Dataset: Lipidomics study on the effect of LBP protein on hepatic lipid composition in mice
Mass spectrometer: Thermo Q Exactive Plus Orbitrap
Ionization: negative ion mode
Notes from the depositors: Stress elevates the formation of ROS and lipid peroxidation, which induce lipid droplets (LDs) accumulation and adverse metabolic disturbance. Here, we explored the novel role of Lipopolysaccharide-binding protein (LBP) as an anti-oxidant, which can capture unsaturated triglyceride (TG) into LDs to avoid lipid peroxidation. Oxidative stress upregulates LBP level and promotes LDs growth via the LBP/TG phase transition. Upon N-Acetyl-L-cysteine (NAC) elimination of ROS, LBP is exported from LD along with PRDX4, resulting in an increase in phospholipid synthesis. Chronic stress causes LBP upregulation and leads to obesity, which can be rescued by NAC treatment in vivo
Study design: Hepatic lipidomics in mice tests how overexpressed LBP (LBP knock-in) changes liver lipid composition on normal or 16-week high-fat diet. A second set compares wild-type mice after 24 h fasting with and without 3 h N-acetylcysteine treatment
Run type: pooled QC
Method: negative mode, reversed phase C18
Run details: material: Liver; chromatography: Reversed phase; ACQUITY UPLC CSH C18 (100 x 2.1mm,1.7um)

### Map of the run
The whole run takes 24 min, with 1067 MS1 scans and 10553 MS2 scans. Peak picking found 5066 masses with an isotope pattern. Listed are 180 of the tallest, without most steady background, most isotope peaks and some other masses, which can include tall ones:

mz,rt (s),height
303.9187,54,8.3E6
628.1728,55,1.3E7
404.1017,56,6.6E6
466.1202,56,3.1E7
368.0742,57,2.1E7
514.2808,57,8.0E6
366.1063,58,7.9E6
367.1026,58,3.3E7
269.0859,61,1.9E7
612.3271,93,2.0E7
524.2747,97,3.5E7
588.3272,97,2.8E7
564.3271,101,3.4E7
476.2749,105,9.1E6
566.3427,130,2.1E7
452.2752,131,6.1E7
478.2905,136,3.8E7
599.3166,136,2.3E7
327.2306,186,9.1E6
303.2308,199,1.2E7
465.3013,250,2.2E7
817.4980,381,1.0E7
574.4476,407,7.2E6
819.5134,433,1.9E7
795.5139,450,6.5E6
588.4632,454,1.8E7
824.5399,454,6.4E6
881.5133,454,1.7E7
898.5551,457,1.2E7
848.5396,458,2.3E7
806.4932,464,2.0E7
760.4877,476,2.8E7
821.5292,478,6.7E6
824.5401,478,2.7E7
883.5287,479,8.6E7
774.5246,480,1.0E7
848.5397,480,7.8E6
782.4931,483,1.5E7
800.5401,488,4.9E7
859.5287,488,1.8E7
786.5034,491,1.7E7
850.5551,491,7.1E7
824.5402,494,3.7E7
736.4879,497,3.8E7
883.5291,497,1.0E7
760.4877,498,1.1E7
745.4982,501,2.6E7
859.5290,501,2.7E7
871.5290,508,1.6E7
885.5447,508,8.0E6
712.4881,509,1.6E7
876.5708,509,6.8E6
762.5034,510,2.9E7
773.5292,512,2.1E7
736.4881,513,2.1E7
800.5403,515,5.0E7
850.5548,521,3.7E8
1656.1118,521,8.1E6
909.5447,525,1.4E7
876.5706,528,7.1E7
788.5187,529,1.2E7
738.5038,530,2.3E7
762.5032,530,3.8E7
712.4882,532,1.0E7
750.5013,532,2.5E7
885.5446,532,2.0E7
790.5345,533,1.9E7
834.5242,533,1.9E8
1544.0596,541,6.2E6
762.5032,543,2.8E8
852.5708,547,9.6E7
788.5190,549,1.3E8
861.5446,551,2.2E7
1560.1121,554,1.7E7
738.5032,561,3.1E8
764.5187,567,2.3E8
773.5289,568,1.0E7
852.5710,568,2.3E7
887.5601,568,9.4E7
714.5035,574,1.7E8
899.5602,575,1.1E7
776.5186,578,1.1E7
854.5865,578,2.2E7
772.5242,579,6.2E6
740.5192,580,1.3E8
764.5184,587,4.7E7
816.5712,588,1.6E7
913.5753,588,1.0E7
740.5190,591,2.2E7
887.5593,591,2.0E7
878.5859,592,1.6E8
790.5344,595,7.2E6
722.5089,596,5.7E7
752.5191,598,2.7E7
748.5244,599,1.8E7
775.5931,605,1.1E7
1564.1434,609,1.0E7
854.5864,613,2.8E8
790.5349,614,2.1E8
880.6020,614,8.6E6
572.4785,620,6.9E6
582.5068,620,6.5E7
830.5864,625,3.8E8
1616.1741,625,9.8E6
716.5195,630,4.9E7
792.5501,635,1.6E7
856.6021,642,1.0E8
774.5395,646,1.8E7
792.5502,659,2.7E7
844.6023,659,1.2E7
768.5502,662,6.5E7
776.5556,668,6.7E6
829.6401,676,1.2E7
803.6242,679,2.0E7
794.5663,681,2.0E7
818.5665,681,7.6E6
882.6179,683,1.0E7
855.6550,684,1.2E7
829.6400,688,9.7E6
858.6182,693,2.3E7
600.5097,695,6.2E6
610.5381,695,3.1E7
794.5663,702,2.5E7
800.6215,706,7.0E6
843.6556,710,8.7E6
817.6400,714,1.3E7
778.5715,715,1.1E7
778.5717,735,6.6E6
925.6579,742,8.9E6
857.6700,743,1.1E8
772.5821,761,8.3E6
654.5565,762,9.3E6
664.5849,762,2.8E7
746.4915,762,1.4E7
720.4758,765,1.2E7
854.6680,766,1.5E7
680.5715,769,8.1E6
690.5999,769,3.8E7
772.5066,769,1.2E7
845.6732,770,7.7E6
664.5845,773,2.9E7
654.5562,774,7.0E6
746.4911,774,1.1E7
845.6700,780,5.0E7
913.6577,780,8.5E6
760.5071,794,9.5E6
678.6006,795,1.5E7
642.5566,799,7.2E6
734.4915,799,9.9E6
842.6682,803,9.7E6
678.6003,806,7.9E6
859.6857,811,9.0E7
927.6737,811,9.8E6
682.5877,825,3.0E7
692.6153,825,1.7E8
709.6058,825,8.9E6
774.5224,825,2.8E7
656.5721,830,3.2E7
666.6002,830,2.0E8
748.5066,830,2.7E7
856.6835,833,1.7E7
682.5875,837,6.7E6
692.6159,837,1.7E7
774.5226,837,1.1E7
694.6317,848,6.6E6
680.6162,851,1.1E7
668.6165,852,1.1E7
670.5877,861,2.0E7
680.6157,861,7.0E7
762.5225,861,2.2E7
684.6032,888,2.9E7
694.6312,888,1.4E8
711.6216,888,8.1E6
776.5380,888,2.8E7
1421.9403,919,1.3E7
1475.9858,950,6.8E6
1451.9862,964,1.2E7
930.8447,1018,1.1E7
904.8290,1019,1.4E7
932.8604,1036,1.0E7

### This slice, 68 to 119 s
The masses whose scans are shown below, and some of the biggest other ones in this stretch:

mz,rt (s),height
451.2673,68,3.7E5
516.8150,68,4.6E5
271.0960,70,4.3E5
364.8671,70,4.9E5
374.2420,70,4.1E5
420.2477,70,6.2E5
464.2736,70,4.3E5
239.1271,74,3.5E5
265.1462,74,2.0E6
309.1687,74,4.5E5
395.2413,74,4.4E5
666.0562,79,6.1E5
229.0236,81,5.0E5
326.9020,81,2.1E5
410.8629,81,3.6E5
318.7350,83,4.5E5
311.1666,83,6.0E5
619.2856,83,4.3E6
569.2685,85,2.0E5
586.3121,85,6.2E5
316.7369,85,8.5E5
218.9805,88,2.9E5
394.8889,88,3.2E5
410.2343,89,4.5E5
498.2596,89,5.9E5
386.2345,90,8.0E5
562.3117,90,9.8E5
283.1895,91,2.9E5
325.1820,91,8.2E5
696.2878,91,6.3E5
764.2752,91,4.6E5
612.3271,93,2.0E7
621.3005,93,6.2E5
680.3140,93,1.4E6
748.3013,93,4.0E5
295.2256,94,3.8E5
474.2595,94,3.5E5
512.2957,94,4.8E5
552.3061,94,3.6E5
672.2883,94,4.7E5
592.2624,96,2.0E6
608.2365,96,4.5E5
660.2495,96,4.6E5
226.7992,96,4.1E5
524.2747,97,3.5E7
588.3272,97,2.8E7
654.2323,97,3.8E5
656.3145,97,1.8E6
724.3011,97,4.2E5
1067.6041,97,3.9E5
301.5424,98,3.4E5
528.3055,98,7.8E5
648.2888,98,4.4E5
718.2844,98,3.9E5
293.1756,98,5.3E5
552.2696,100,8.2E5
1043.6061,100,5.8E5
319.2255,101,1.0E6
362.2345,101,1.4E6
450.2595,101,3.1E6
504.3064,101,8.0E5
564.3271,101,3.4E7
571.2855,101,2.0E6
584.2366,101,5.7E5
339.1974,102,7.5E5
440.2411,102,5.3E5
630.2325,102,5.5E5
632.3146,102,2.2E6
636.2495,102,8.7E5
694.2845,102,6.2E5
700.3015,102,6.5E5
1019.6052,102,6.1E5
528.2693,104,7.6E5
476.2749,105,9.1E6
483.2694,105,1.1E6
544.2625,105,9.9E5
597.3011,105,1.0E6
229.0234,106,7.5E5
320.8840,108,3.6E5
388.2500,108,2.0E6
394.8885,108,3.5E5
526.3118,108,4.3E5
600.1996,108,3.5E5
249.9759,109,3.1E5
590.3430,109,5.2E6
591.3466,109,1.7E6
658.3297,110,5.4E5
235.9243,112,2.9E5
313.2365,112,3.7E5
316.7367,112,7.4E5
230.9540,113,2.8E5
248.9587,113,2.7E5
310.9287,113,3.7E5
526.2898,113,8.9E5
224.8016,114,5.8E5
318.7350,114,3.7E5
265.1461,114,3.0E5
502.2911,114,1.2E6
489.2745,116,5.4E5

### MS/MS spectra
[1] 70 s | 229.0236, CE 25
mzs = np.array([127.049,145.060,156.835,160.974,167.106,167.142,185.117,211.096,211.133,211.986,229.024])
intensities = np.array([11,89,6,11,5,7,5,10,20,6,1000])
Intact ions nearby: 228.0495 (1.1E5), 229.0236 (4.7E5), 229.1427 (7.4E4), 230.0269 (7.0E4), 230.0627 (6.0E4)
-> Likely inorganic or metal-containing ion. A better scan would help confirm this. Confidence 0.78.

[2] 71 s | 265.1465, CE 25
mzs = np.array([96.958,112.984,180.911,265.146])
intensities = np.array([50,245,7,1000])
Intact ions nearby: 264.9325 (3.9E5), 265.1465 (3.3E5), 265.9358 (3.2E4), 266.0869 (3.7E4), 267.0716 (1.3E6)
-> Likely inorganic or metal-containing ion. Confidence 0.80. The spectrum may be mixed.

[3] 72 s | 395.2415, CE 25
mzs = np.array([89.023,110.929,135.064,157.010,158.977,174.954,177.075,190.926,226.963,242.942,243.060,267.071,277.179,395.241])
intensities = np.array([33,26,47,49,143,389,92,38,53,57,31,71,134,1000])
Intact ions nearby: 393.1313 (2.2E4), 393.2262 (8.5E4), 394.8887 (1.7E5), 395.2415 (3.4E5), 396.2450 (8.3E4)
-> The ion is C22H35O6-.

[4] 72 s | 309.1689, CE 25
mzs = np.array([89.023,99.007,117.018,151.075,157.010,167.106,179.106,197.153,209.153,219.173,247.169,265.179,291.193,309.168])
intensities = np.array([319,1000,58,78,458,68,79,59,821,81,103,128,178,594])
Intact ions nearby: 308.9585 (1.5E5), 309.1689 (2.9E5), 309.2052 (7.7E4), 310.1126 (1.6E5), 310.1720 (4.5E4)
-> Ion formula probably C17H25O5-. This spectrum alone may not be enough to confirm it.

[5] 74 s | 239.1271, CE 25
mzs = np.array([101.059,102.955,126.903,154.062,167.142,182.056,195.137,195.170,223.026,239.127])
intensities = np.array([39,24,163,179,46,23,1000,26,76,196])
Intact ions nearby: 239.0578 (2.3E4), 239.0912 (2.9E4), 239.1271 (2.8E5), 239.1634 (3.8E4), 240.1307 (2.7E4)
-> Likely formula C13H20O4 ([M-H]-, ion C13H19O4-). A better scan would help confirm this. Confidence 0.92.
Peaks: 154.062: C8H10O3-•; 167.142: C11H19O-; 195.137: C12H19O2-; 239.127: precursor
Structure candidates for C13H20O4 [M-H]-, most likely first: CC(C)CC(=O)C1=C(O)C(CC(C)C)OC1=O, p=0.06; CC(C)(C)C(=O)C1(O)OC(=O)C=C1C(C)(C)C (in silico), p=0.06; none of these, p=0.88

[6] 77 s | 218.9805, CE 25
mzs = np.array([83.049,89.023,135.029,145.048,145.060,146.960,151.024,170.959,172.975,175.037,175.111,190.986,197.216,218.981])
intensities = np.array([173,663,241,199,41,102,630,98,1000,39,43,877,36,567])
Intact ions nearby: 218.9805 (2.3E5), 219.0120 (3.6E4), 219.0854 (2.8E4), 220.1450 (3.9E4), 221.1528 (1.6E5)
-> Likely inorganic or metal-containing ion. Confidence 0.80.

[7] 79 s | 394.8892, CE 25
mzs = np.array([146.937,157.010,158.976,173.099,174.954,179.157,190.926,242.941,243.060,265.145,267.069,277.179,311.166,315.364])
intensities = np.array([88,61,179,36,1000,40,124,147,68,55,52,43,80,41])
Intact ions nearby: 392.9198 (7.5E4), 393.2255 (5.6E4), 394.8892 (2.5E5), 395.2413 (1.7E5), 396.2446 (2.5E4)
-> Likely inorganic or metal-containing ion. Confidence 0.80.

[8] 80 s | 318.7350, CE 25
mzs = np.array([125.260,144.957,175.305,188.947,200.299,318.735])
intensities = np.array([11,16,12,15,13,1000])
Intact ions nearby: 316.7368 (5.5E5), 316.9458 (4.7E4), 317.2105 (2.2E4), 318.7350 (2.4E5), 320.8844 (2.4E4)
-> Likely inorganic or metal-containing ion. A better scan would help confirm this. Confidence 0.78.

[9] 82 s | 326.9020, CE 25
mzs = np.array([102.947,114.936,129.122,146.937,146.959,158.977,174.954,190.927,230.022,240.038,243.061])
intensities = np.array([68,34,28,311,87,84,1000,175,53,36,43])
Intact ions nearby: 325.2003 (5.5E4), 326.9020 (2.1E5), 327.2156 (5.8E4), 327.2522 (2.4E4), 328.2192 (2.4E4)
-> Likely inorganic or metal-containing ion. Confidence 0.80.

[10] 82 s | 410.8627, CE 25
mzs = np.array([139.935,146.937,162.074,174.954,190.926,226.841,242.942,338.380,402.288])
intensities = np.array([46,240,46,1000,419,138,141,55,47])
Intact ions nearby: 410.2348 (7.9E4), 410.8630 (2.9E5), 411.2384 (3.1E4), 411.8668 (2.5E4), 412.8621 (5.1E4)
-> Likely inorganic or metal-containing ion. Confidence 0.80.

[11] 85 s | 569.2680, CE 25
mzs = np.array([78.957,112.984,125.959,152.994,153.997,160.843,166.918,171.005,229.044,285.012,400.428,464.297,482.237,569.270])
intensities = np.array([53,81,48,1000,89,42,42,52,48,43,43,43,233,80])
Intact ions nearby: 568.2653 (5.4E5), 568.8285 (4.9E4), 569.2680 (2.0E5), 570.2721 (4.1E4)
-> The ion is C28H43NO9P-. Confidence 0.98. Likely class: Glycerophospholipids. What was isolated is the M+1 isotope of that ion.

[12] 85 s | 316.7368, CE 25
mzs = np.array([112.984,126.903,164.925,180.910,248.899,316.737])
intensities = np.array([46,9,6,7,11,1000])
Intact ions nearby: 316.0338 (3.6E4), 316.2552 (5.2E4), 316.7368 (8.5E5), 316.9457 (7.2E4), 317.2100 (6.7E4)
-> Likely inorganic or metal-containing ion. Confidence 0.80.

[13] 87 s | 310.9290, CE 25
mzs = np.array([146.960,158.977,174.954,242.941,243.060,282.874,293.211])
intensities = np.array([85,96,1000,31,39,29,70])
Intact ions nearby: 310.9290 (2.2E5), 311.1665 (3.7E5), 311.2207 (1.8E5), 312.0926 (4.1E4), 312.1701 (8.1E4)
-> Likely inorganic or metal-containing ion. Confidence 0.80. The spectrum may be mixed.

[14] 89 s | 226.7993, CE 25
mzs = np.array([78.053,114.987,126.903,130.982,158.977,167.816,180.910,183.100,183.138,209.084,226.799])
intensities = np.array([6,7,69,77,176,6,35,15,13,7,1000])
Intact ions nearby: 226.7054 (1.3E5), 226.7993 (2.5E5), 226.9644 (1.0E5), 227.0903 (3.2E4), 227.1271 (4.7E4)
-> Likely inorganic or metal-containing ion. Confidence 0.80. The spectrum may be mixed.

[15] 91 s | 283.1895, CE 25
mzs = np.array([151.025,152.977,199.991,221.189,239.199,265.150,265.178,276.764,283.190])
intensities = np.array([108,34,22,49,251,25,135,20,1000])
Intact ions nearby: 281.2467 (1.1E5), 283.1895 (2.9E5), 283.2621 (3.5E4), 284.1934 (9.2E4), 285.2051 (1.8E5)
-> Likely formula C16H28O4 ([M-H]-, ion C16H27O4-). Confidence 0.89. Likely class: Fatty Acyls.
Peaks: 221.189: C15H25O-; 239.199: C15H27O2-; 265.178: C16H25O3-; 283.190: precursor

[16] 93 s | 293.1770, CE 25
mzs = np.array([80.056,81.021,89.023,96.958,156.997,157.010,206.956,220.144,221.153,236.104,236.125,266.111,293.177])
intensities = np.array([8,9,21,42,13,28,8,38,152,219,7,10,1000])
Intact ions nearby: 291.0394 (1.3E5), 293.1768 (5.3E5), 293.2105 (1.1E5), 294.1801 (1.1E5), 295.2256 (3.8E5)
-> Likely formula C14H30O4S ([M-H]-, ion C14H29O4S-).

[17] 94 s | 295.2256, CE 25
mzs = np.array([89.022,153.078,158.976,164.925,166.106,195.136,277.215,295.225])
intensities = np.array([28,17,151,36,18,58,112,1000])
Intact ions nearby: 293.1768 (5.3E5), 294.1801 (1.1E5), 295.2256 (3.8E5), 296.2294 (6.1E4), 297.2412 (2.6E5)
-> The ion is C18H31O3-. A better scan would help confirm this.

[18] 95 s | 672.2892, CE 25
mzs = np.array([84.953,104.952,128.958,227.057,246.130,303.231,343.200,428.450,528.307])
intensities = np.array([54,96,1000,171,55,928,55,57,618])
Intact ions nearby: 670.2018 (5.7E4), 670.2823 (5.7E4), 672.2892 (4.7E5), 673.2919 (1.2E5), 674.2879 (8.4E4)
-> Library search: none. Tentative formulas, best first: C38H46N3O4S2- 0.31.

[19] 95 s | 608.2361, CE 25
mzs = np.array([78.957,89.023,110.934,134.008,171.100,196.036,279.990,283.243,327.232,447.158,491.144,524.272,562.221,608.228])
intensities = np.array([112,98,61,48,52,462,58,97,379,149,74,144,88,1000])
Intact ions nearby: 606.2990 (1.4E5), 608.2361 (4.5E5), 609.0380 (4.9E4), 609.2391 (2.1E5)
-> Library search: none. Tentative formulas, best first: C30H37F3N3O5S- 0.26.

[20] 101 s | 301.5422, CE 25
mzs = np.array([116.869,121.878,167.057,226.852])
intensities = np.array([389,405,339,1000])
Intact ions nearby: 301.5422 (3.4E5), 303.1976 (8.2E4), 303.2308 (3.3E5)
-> Likely inorganic or metal-containing ion. Confidence 0.65.

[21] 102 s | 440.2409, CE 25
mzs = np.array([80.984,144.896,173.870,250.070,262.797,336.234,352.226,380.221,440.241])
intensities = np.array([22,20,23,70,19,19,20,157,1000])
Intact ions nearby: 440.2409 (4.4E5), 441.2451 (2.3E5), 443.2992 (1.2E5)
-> Ion formula probably C26H34NO5-. A better scan would help confirm this. Confidence 0.77.
Peaks: 250.070: C12H12NO5-; 352.226: C23H30NO2-; 380.221: C24H30NO3-; 440.241: precursor

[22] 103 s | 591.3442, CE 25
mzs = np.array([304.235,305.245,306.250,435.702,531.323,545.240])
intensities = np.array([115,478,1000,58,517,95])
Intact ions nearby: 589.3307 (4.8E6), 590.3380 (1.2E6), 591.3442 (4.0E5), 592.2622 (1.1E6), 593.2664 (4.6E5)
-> Ion formula probably C29H53NO9P-. What was isolated is the M+1 isotope of that ion.

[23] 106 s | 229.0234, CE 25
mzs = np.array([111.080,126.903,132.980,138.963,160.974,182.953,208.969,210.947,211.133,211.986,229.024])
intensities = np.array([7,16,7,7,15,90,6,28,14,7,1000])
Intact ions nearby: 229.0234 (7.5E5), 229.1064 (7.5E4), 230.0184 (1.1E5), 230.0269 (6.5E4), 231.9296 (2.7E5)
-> Likely inorganic or metal-containing ion. Confidence 0.80.

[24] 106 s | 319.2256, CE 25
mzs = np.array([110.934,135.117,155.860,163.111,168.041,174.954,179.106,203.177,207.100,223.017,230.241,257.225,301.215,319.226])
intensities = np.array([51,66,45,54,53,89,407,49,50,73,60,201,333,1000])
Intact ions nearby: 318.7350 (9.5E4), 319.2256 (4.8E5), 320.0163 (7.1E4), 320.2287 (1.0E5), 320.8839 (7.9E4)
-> Likely formula C20H32O3 ([M-H]-, ion C20H31O3-). Confidence 0.93.
Peaks: 135.117: C10H15-; 163.111: C11H15O-; 179.106: C11H15O2-; 207.100: C12H15O3-; 257.225: C19H29-; 301.215: C20H29O2-; 319.226: precursor

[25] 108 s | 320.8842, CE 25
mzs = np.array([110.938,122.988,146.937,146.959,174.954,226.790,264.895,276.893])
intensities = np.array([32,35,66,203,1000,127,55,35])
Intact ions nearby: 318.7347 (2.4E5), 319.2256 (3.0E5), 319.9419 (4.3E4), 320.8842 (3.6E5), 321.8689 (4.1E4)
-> Likely inorganic or metal-containing ion. Confidence 0.80.

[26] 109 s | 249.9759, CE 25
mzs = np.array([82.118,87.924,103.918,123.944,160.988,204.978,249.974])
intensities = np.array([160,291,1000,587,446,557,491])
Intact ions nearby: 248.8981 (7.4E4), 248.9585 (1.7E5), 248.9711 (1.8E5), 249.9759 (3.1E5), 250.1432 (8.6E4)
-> Likely inorganic or metal-containing ion. Confidence 0.80.

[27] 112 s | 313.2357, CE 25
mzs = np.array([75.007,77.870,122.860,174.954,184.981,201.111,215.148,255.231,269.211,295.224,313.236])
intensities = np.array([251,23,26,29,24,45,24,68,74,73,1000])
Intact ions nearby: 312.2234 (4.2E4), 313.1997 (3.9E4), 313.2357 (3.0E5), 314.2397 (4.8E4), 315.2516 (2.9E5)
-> Likely formula C18H34O4 ([M-H]-, ion C18H33O4-).

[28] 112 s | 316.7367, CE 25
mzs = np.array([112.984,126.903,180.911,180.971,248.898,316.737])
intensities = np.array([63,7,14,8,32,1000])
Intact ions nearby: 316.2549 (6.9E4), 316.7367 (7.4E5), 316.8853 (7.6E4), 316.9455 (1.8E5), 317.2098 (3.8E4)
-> Likely inorganic or metal-containing ion. Confidence 0.80.

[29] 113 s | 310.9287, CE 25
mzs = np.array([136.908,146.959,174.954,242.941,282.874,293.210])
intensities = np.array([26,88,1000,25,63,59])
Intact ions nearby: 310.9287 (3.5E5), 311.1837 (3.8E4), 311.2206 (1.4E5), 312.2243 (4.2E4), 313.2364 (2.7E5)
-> Likely inorganic or metal-containing ion. Confidence 0.80.

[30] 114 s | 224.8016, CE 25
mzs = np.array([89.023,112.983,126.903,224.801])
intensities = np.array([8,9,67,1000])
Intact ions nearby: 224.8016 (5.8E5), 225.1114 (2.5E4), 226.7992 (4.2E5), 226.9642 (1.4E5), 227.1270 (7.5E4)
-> Likely inorganic or metal-containing ion. A better scan would help confirm this. Confidence 0.78.

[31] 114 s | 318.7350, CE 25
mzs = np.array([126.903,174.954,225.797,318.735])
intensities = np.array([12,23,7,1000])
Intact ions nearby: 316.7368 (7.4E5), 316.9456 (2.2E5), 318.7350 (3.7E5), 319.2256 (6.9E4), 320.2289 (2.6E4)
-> Likely inorganic or metal-containing ion. A better scan would help confirm this. Confidence 0.78.

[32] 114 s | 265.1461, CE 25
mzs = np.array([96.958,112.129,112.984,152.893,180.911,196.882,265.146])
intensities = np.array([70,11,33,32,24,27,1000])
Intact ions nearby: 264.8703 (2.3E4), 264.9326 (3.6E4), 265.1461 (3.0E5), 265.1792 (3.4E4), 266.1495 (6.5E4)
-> Likely inorganic or metal-containing ion. Confidence 0.80.

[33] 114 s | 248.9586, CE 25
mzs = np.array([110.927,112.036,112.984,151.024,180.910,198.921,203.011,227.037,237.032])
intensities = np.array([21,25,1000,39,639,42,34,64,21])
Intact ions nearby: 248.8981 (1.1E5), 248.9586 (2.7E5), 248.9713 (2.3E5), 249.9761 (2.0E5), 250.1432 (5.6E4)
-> The ion is C10H2O6P-. May be an in-source fragment. The spectrum may be mixed.

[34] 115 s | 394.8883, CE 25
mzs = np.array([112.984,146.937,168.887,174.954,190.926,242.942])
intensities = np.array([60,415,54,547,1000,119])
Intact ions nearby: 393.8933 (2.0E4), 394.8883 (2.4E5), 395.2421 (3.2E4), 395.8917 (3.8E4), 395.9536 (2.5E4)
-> Likely inorganic or metal-containing ion. Confidence 0.80.

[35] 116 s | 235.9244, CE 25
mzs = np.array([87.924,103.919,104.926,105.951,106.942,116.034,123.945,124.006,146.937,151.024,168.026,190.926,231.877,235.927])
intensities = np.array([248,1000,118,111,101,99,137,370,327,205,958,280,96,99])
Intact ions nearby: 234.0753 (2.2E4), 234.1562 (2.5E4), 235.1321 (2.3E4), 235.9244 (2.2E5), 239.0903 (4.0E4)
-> Likely inorganic or metal-containing ion. A better scan would help confirm this. Confidence 0.78.

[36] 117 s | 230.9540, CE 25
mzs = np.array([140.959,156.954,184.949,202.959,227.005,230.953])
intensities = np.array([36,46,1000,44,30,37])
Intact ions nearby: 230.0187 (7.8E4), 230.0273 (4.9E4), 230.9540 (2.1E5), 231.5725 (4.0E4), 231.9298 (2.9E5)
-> Likely inorganic or metal-containing ion. Confidence 0.80.

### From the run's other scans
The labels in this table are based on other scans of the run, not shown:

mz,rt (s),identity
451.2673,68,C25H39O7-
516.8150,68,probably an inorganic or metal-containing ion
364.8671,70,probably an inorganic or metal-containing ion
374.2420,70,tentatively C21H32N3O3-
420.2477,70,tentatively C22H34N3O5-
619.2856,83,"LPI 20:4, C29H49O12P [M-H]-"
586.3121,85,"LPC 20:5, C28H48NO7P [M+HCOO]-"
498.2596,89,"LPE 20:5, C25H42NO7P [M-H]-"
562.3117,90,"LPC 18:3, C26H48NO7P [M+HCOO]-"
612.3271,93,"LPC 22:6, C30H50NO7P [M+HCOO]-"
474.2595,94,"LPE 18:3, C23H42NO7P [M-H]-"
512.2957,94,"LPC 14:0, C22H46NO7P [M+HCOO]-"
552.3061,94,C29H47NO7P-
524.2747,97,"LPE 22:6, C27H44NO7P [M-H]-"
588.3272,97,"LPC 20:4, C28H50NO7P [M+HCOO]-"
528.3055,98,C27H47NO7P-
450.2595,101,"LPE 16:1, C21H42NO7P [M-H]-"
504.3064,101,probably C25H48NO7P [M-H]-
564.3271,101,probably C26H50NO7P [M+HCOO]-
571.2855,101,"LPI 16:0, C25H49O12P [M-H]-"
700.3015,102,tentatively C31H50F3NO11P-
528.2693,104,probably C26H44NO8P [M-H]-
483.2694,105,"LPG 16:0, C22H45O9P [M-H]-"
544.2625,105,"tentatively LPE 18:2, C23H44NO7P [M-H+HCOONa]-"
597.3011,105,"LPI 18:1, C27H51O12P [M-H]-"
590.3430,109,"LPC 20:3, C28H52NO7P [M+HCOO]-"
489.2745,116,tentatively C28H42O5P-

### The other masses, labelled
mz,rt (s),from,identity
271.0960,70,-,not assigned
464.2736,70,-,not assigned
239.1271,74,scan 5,probably C13H20O4 [M-H]-
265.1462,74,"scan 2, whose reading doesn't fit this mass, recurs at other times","not assigned (perhaps background, or a peak's tail)"
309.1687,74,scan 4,tentatively C17H25O5-
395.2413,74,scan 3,probably C22H35O6-
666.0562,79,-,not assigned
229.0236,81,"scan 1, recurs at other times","probably an inorganic or metal-containing ion (perhaps background, or a peak's tail)"
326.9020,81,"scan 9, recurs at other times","probably an inorganic or metal-containing ion (perhaps background, or a peak's tail)"
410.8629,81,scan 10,probably an inorganic or metal-containing ion
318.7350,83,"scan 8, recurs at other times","probably an inorganic or metal-containing ion (perhaps background, or a peak's tail)"
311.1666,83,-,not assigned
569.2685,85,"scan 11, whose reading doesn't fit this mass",not assigned
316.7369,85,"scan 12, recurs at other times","probably an inorganic or metal-containing ion (perhaps background, or a peak's tail)"
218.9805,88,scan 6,probably an inorganic or metal-containing ion
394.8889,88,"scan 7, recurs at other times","probably an inorganic or metal-containing ion (perhaps background, or a peak's tail)"
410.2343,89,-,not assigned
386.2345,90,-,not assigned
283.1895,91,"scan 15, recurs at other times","probably C16H28O4 [M-H]- (perhaps background, or a peak's tail)"
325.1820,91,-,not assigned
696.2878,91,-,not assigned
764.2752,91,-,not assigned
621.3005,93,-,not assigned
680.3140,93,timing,probably [M+HCOO+HCOONa]- of the molecule that gives 612.3271 (LPC 22:6)
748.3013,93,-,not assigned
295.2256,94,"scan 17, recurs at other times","probably C18H31O3- (perhaps background, or a peak's tail)"
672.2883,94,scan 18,not assigned
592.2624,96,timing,probably [M-H+HCOONa]- of the molecule that gives 524.2747 (LPE 22:6)
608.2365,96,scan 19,not assigned
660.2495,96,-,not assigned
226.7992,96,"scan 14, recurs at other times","probably an inorganic or metal-containing ion (perhaps background, or a peak's tail)"
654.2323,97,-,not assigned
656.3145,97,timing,probably [M+HCOO+HCOONa]- of the molecule that gives 588.3272 (LPC 20:4)
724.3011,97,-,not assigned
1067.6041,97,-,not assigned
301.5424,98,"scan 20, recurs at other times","probably an inorganic or metal-containing ion (perhaps background, or a peak's tail)"
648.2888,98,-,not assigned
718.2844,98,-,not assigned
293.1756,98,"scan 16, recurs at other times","probably C14H30O4S [M-H]- (perhaps background, or a peak's tail)"
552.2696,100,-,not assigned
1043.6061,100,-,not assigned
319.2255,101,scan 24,probably C20H32O3 [M-H]-
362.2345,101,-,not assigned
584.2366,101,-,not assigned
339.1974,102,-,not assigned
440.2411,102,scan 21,tentatively C26H34NO5-
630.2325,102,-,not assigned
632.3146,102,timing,probably [M+HCOO+HCOONa]- of the molecule that gives 564.3271 (C26H50NO7P)
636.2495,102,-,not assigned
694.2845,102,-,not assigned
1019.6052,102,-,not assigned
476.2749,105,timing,probably [M-H]- of the molecule that gives 544.2625 (tentatively LPE 18:2)
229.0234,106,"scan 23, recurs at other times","probably an inorganic or metal-containing ion (perhaps background, or a peak's tail)"
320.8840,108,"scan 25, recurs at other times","probably an inorganic or metal-containing ion (perhaps background, or a peak's tail)"
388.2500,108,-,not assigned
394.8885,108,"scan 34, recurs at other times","probably an inorganic or metal-containing ion (perhaps background, or a peak's tail)"
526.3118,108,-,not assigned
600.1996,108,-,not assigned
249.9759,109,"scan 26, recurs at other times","probably an inorganic or metal-containing ion (perhaps background, or a peak's tail)"
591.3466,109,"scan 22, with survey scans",probably an isotope peak of 590.3430
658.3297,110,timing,probably [M+HCOO+HCOONa]- of the molecule that gives 590.3430 (LPC 20:3)
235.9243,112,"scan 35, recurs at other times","probably an inorganic or metal-containing ion (perhaps background, or a peak's tail)"
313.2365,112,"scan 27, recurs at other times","probably C18H34O4 [M-H]- (perhaps background, or a peak's tail)"
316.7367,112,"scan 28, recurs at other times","probably an inorganic or metal-containing ion (perhaps background, or a peak's tail)"
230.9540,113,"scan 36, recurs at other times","probably an inorganic or metal-containing ion (perhaps background, or a peak's tail)"
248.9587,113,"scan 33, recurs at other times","probably C10H2O6P- (the spectrum may be mixed) (perhaps background, or a peak's tail)"
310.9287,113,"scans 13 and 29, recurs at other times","probably an inorganic or metal-containing ion (perhaps background, or a peak's tail)"
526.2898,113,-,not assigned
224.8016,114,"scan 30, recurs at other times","probably an inorganic or metal-containing ion (perhaps background, or a peak's tail)"
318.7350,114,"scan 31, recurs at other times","probably an inorganic or metal-containing ion (perhaps background, or a peak's tail)"
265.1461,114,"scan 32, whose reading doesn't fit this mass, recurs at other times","not assigned (perhaps background, or a peak's tail)"
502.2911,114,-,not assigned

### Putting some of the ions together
- At 93 s, 2 masses probably come from one molecule, LPC 22:6 (C30H50NO7P): 612.3271 [M+HCOO]- and 680.3140 [M+HCOO+HCOONa]-.
- At 97 s, 2 masses probably come from one molecule, LPE 22:6 (C27H44NO7P): 524.2747 [M-H]- and 592.2624 [M-H+HCOONa]-.
- At 97 s, 2 masses probably come from one molecule, LPC 20:4 (C28H50NO7P): 588.3272 [M+HCOO]- and 656.3145 [M+HCOO+HCOONa]-.
- At 101 s, 2 masses probably come from one molecule, C26H50NO7P: 564.3271 [M+HCOO]- and 632.3146 [M+HCOO+HCOONa]-.
- At 105 s, 2 masses probably come from one molecule, tentatively LPE 18:2 (C23H44NO7P): 544.2625 [M-H+HCOONa]- and 476.2749 [M-H]-.
- At 109 s, 2 masses probably come from one molecule, LPC 20:3 (C28H52NO7P): 590.3430 [M+HCOO]- and 658.3297 [M+HCOO+HCOONa]-.